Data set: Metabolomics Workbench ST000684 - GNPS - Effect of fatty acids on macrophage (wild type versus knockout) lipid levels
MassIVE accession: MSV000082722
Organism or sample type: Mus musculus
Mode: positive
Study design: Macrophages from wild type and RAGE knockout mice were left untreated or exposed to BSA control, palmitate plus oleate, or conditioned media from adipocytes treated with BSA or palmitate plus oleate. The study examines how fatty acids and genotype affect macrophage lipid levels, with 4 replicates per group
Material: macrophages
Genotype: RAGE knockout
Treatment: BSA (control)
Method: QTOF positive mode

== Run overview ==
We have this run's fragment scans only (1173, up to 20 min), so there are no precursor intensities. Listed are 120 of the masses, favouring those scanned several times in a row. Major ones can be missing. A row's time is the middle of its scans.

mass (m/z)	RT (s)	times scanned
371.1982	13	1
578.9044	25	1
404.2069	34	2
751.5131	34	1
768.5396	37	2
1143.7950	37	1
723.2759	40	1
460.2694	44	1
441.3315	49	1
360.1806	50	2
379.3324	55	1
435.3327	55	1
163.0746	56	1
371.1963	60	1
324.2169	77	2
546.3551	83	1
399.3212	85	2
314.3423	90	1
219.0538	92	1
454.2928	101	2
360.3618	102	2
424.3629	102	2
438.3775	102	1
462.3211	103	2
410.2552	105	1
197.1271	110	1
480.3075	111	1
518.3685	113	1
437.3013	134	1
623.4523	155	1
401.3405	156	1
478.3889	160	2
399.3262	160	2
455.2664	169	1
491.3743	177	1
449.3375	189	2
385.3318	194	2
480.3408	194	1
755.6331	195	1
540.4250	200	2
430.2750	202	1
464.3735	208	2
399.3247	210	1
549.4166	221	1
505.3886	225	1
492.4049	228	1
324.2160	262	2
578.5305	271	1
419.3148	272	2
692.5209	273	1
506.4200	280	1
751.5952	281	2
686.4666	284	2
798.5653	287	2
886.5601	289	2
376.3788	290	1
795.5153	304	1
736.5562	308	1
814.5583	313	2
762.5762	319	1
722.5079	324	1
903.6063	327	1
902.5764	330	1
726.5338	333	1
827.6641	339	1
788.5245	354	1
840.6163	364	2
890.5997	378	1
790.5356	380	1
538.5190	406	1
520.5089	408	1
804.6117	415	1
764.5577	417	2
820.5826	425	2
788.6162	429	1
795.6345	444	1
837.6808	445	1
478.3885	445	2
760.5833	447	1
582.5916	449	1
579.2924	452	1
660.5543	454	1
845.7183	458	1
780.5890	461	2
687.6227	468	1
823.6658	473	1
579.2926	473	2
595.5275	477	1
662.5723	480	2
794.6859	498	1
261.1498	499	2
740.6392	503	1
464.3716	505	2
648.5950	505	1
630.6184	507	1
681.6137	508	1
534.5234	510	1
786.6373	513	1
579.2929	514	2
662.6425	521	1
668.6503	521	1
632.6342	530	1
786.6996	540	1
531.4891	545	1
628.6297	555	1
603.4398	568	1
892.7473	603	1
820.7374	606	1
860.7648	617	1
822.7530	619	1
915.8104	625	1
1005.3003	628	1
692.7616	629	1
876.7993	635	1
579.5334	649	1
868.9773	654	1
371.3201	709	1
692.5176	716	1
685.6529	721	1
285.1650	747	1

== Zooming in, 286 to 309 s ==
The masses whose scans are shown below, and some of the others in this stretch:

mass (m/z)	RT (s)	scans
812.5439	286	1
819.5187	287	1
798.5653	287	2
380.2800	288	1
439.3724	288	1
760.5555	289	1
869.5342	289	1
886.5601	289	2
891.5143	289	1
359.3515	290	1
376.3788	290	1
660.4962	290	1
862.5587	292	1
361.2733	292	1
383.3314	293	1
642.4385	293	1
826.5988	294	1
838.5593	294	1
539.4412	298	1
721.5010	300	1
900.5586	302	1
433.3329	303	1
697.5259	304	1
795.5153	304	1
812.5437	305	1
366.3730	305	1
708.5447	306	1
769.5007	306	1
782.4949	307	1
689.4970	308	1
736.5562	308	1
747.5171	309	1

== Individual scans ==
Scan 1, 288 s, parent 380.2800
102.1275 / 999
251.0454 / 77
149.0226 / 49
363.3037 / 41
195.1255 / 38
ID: Tentative formulas, best first: C22H38NO4+ 0.70. If C22H38NO4+: assigned product ions: 149.0226 C8H5O3+, 102.1275 C6H16N+.

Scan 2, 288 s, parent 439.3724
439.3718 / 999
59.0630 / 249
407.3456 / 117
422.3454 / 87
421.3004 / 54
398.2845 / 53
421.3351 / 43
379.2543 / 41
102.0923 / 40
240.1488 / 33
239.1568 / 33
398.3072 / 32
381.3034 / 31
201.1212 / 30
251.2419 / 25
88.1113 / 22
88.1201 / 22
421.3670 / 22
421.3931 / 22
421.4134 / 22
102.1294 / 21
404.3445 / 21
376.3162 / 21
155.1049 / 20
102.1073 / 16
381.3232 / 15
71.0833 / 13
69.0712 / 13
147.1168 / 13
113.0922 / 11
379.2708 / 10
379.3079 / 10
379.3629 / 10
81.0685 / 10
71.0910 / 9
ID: Losses from the precursor: NH3 to 422.3454, CH4O to 407.3456. Small ions: 147.1168 C11H15+, 88.1113 C5H14N+.

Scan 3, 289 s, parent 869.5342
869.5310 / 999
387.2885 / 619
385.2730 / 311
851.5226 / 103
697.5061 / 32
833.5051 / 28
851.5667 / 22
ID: Tentative composition C50H78O10P+.
Annotated peaks:
- 387.2885: C25H39O3+
- 833.5051: C50H74O8P+ loss of 2 H2O
- 851.5226: C50H76O9P+ loss of H2O
- 869.5310: C50H78O10P+ precursor

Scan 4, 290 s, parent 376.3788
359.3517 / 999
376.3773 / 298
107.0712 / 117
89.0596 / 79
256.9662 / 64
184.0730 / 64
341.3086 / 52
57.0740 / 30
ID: Losses from the precursor: NH3 to 359.3517. Small ions: 89.0596 C4H9O2+.

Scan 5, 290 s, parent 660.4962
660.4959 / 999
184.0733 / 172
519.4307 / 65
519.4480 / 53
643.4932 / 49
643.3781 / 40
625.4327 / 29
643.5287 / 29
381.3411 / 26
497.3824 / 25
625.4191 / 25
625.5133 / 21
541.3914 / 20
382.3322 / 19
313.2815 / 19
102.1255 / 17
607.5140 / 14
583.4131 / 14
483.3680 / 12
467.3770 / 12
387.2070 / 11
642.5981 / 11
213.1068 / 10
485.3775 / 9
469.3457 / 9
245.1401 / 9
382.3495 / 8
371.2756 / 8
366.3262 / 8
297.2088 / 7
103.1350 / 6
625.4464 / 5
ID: [M+H]+ of PC O-28:2, C36H70NO7P (rule-based lipid annotation). Only the total of carbons and double bonds is known.
Annotated peaks:
- 184.0733: C5H15NO4P+
- 382.3322: C23H44NO3+
- 469.3457: C27H50O4P+
- 485.3775: C28H54O4P+
- 541.3914: C30H56NO5P+•
- 583.4131: C33H60O6P+
- 660.4959: C36H71NO7P+ precursor

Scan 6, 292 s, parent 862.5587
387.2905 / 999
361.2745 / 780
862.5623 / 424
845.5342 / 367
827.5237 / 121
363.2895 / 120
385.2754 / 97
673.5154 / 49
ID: C48H81NO10P+; most likely C48H77O10P as [M+NH4]+. No structure assigned. (p = 0.98). Class: Glycerophospholipids.
Annotated peaks:
- 361.2745: C23H37O3+
- 363.2895: C23H39O3+
- 387.2905: C25H39O3+
- 827.5237: C48H76O9P+ loss of H2O + NH3
- 845.5342: C48H78O10P+ loss of NH3
- 862.5623: C48H81NO10P+ precursor

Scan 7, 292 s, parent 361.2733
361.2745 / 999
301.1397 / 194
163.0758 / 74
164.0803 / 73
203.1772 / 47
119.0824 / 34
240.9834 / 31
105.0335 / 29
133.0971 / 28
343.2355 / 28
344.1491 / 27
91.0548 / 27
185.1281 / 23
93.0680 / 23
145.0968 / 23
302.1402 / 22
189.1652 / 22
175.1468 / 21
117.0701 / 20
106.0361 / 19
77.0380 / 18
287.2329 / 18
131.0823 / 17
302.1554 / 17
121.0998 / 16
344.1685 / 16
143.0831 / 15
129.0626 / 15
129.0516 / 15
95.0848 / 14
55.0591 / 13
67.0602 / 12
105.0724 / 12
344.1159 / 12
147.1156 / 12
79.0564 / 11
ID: Tentative composition C23H37O3+.

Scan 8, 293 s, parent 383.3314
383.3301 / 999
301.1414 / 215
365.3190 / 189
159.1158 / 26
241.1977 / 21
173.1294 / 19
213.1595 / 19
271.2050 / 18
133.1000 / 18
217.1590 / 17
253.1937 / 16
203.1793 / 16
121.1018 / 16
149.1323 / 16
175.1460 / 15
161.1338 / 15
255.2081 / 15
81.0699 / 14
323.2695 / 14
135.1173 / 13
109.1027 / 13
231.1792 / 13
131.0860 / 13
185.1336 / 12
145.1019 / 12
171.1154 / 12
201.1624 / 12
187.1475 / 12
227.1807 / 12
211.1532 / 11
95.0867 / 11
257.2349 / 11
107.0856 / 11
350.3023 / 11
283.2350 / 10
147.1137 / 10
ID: Composition C27H43O+; not identified further.

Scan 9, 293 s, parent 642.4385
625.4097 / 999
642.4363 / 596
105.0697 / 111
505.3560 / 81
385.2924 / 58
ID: Tentative composition C38H60NO7+. (p = 0.51).
Annotated peaks:
- 105.0697: C8H9+
- 385.2924: C22H41O5+
- 625.4097: C38H57O7+ loss of NH3
- 642.4363: C38H60NO7+ precursor
Possible structures for C38H56O7 [M+NH4]+ (probability):
- CCCCCCCCCCCCCCCC(=O)OCC(O)C1OC(c2ccc(C)cc2)OC2COC(c3ccc(C)cc3)OC21 (in silico), p=0.10
- something else, p=0.90

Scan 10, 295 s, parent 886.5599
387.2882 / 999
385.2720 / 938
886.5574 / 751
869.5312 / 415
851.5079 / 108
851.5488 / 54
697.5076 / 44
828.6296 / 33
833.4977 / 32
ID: C50H81NO10P+; most likely C50H77O10P as [M+NH4]+. No structure assigned. (p = 0.97). Class: Glycerophospholipids.
Annotated peaks:
- 387.2882: C25H39O3+
- 869.5312: C50H78O10P+ loss of NH3
- 886.5574: C50H81NO10P+ precursor

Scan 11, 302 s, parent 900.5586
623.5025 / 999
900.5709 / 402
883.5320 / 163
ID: Fragments are those of a phosphatidylinositol. Mass fits PI 38:6, C47H79O13P, as [M+NH4]+. Only the total of carbons and double bonds is known.
Annotated peaks:
- 883.5320: C47H80O13P+ loss of NH3

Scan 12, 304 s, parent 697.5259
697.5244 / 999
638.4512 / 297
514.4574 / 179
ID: Lipid SM 32:1;O2 (C37H75N2O6P, [M+Na]+); chains and positions are not fixed. (p = 0.96).
Annotated peaks:
- 638.4512: C34H66NNaO6P+ loss of C3H9N
- 697.5244: C37H75N2NaO6P+ precursor

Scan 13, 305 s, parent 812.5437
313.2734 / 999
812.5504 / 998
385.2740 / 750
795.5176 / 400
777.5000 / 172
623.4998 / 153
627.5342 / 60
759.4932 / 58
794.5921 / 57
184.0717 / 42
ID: Level 3: C44H75O10P | [M+NH4]+ | BMP 16:0_22:6 or isomer. Belongs to bis(monoacylglycero)phosphate (or its isomer PG).
Annotated peaks:
- 184.0717: C5H15NO4P+
- 313.2734: C19H37O3+
- 385.2740: C25H37O3+
- 812.5504: C44H79NO10P+ precursor

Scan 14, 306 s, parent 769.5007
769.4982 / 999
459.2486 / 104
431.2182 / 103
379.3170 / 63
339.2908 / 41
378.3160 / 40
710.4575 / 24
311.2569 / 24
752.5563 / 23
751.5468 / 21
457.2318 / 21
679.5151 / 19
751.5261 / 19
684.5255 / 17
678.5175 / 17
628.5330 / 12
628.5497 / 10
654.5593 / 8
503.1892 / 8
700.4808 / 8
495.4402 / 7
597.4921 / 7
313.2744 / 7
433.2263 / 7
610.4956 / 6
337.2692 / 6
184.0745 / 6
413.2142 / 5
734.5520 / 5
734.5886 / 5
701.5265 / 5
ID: Tentative composition C40H75NaO10P+. (p = 0.56).
Annotated peaks:
- 313.2744: C19H37O3+
- 337.2692: C19H38NaO3+
- 339.2908: C21H39O3+
- 379.3170: C22H44NaO3+
- 769.4982: C40H75NaO10P+ precursor

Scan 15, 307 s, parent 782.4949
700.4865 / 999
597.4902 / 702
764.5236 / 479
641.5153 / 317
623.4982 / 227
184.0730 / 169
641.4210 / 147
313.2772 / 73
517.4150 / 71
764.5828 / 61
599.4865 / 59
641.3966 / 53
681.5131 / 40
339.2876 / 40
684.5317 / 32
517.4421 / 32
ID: Level 3: PS 36:5 | C42H72NO10P | [M+H]+. Only the total of carbons and double bonds is known.
Annotated peaks:
- 597.4902: C39H65O4+
- 599.4865: C35H67O7+
- 641.5153: C41H69O5+
- 700.4865: C38H71NO8P+ loss of C4H2O2

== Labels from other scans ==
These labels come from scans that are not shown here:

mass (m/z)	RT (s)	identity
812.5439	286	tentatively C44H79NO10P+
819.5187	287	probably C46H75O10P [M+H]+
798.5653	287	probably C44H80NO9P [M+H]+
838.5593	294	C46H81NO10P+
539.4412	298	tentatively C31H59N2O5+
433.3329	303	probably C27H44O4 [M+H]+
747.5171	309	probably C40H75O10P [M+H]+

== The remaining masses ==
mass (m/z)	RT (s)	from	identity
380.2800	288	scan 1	not assigned
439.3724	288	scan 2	not assigned
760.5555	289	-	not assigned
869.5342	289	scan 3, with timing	probably [M+H]+ of the molecule that gives 886.5601 (C50H77O10P)
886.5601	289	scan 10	probably C50H77O10P [M+NH4]+
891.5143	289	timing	probably [M+Na]+ of the molecule that gives 886.5601 (C50H77O10P)
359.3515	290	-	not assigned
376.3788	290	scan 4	not assigned
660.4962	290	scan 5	PC O-28:2, C36H70NO7P [M+H]+
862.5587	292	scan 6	probably C48H77O10P [M+NH4]+
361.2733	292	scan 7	tentatively C23H37O3+
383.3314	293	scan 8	probably C27H43O+
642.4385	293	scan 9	tentatively C38H60NO7+
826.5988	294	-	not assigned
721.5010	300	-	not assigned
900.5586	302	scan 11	PI 38:6, C47H79O13P [M+NH4]+
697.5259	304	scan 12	SM 32:1;O2, C37H75N2O6P [M+Na]+
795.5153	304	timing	probably [M+H]+ of the molecule that gives 812.5437 (tentatively BMP 16:0_22:6 or an isomer)
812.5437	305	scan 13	tentatively BMP 16:0_22:6 or an isomer, C44H75O10P [M+NH4]+
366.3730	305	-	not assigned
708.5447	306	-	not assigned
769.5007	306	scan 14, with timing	probably [M+Na]+ of the molecule that gives 747.5171 (C40H75O10P)
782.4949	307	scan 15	PS 36:5, C42H72NO10P [M+H]+
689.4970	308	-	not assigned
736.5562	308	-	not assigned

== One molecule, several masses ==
- At 289 s, 3 masses probably come from one molecule, C50H77O10P: 886.5601 [M+NH4]+, 869.5342 [M+H]+ and 891.5143 [M+Na]+.
- At 305 s, 2 masses probably come from one molecule, tentatively BMP 16:0_22:6 or an isomer (C44H75O10P): 812.5437 [M+NH4]+ and 795.5153 [M+H]+.
- At 309 s, 2 masses probably come from one molecule, C40H75O10P: 747.5171 [M+H]+ and 769.5007 [M+Na]+.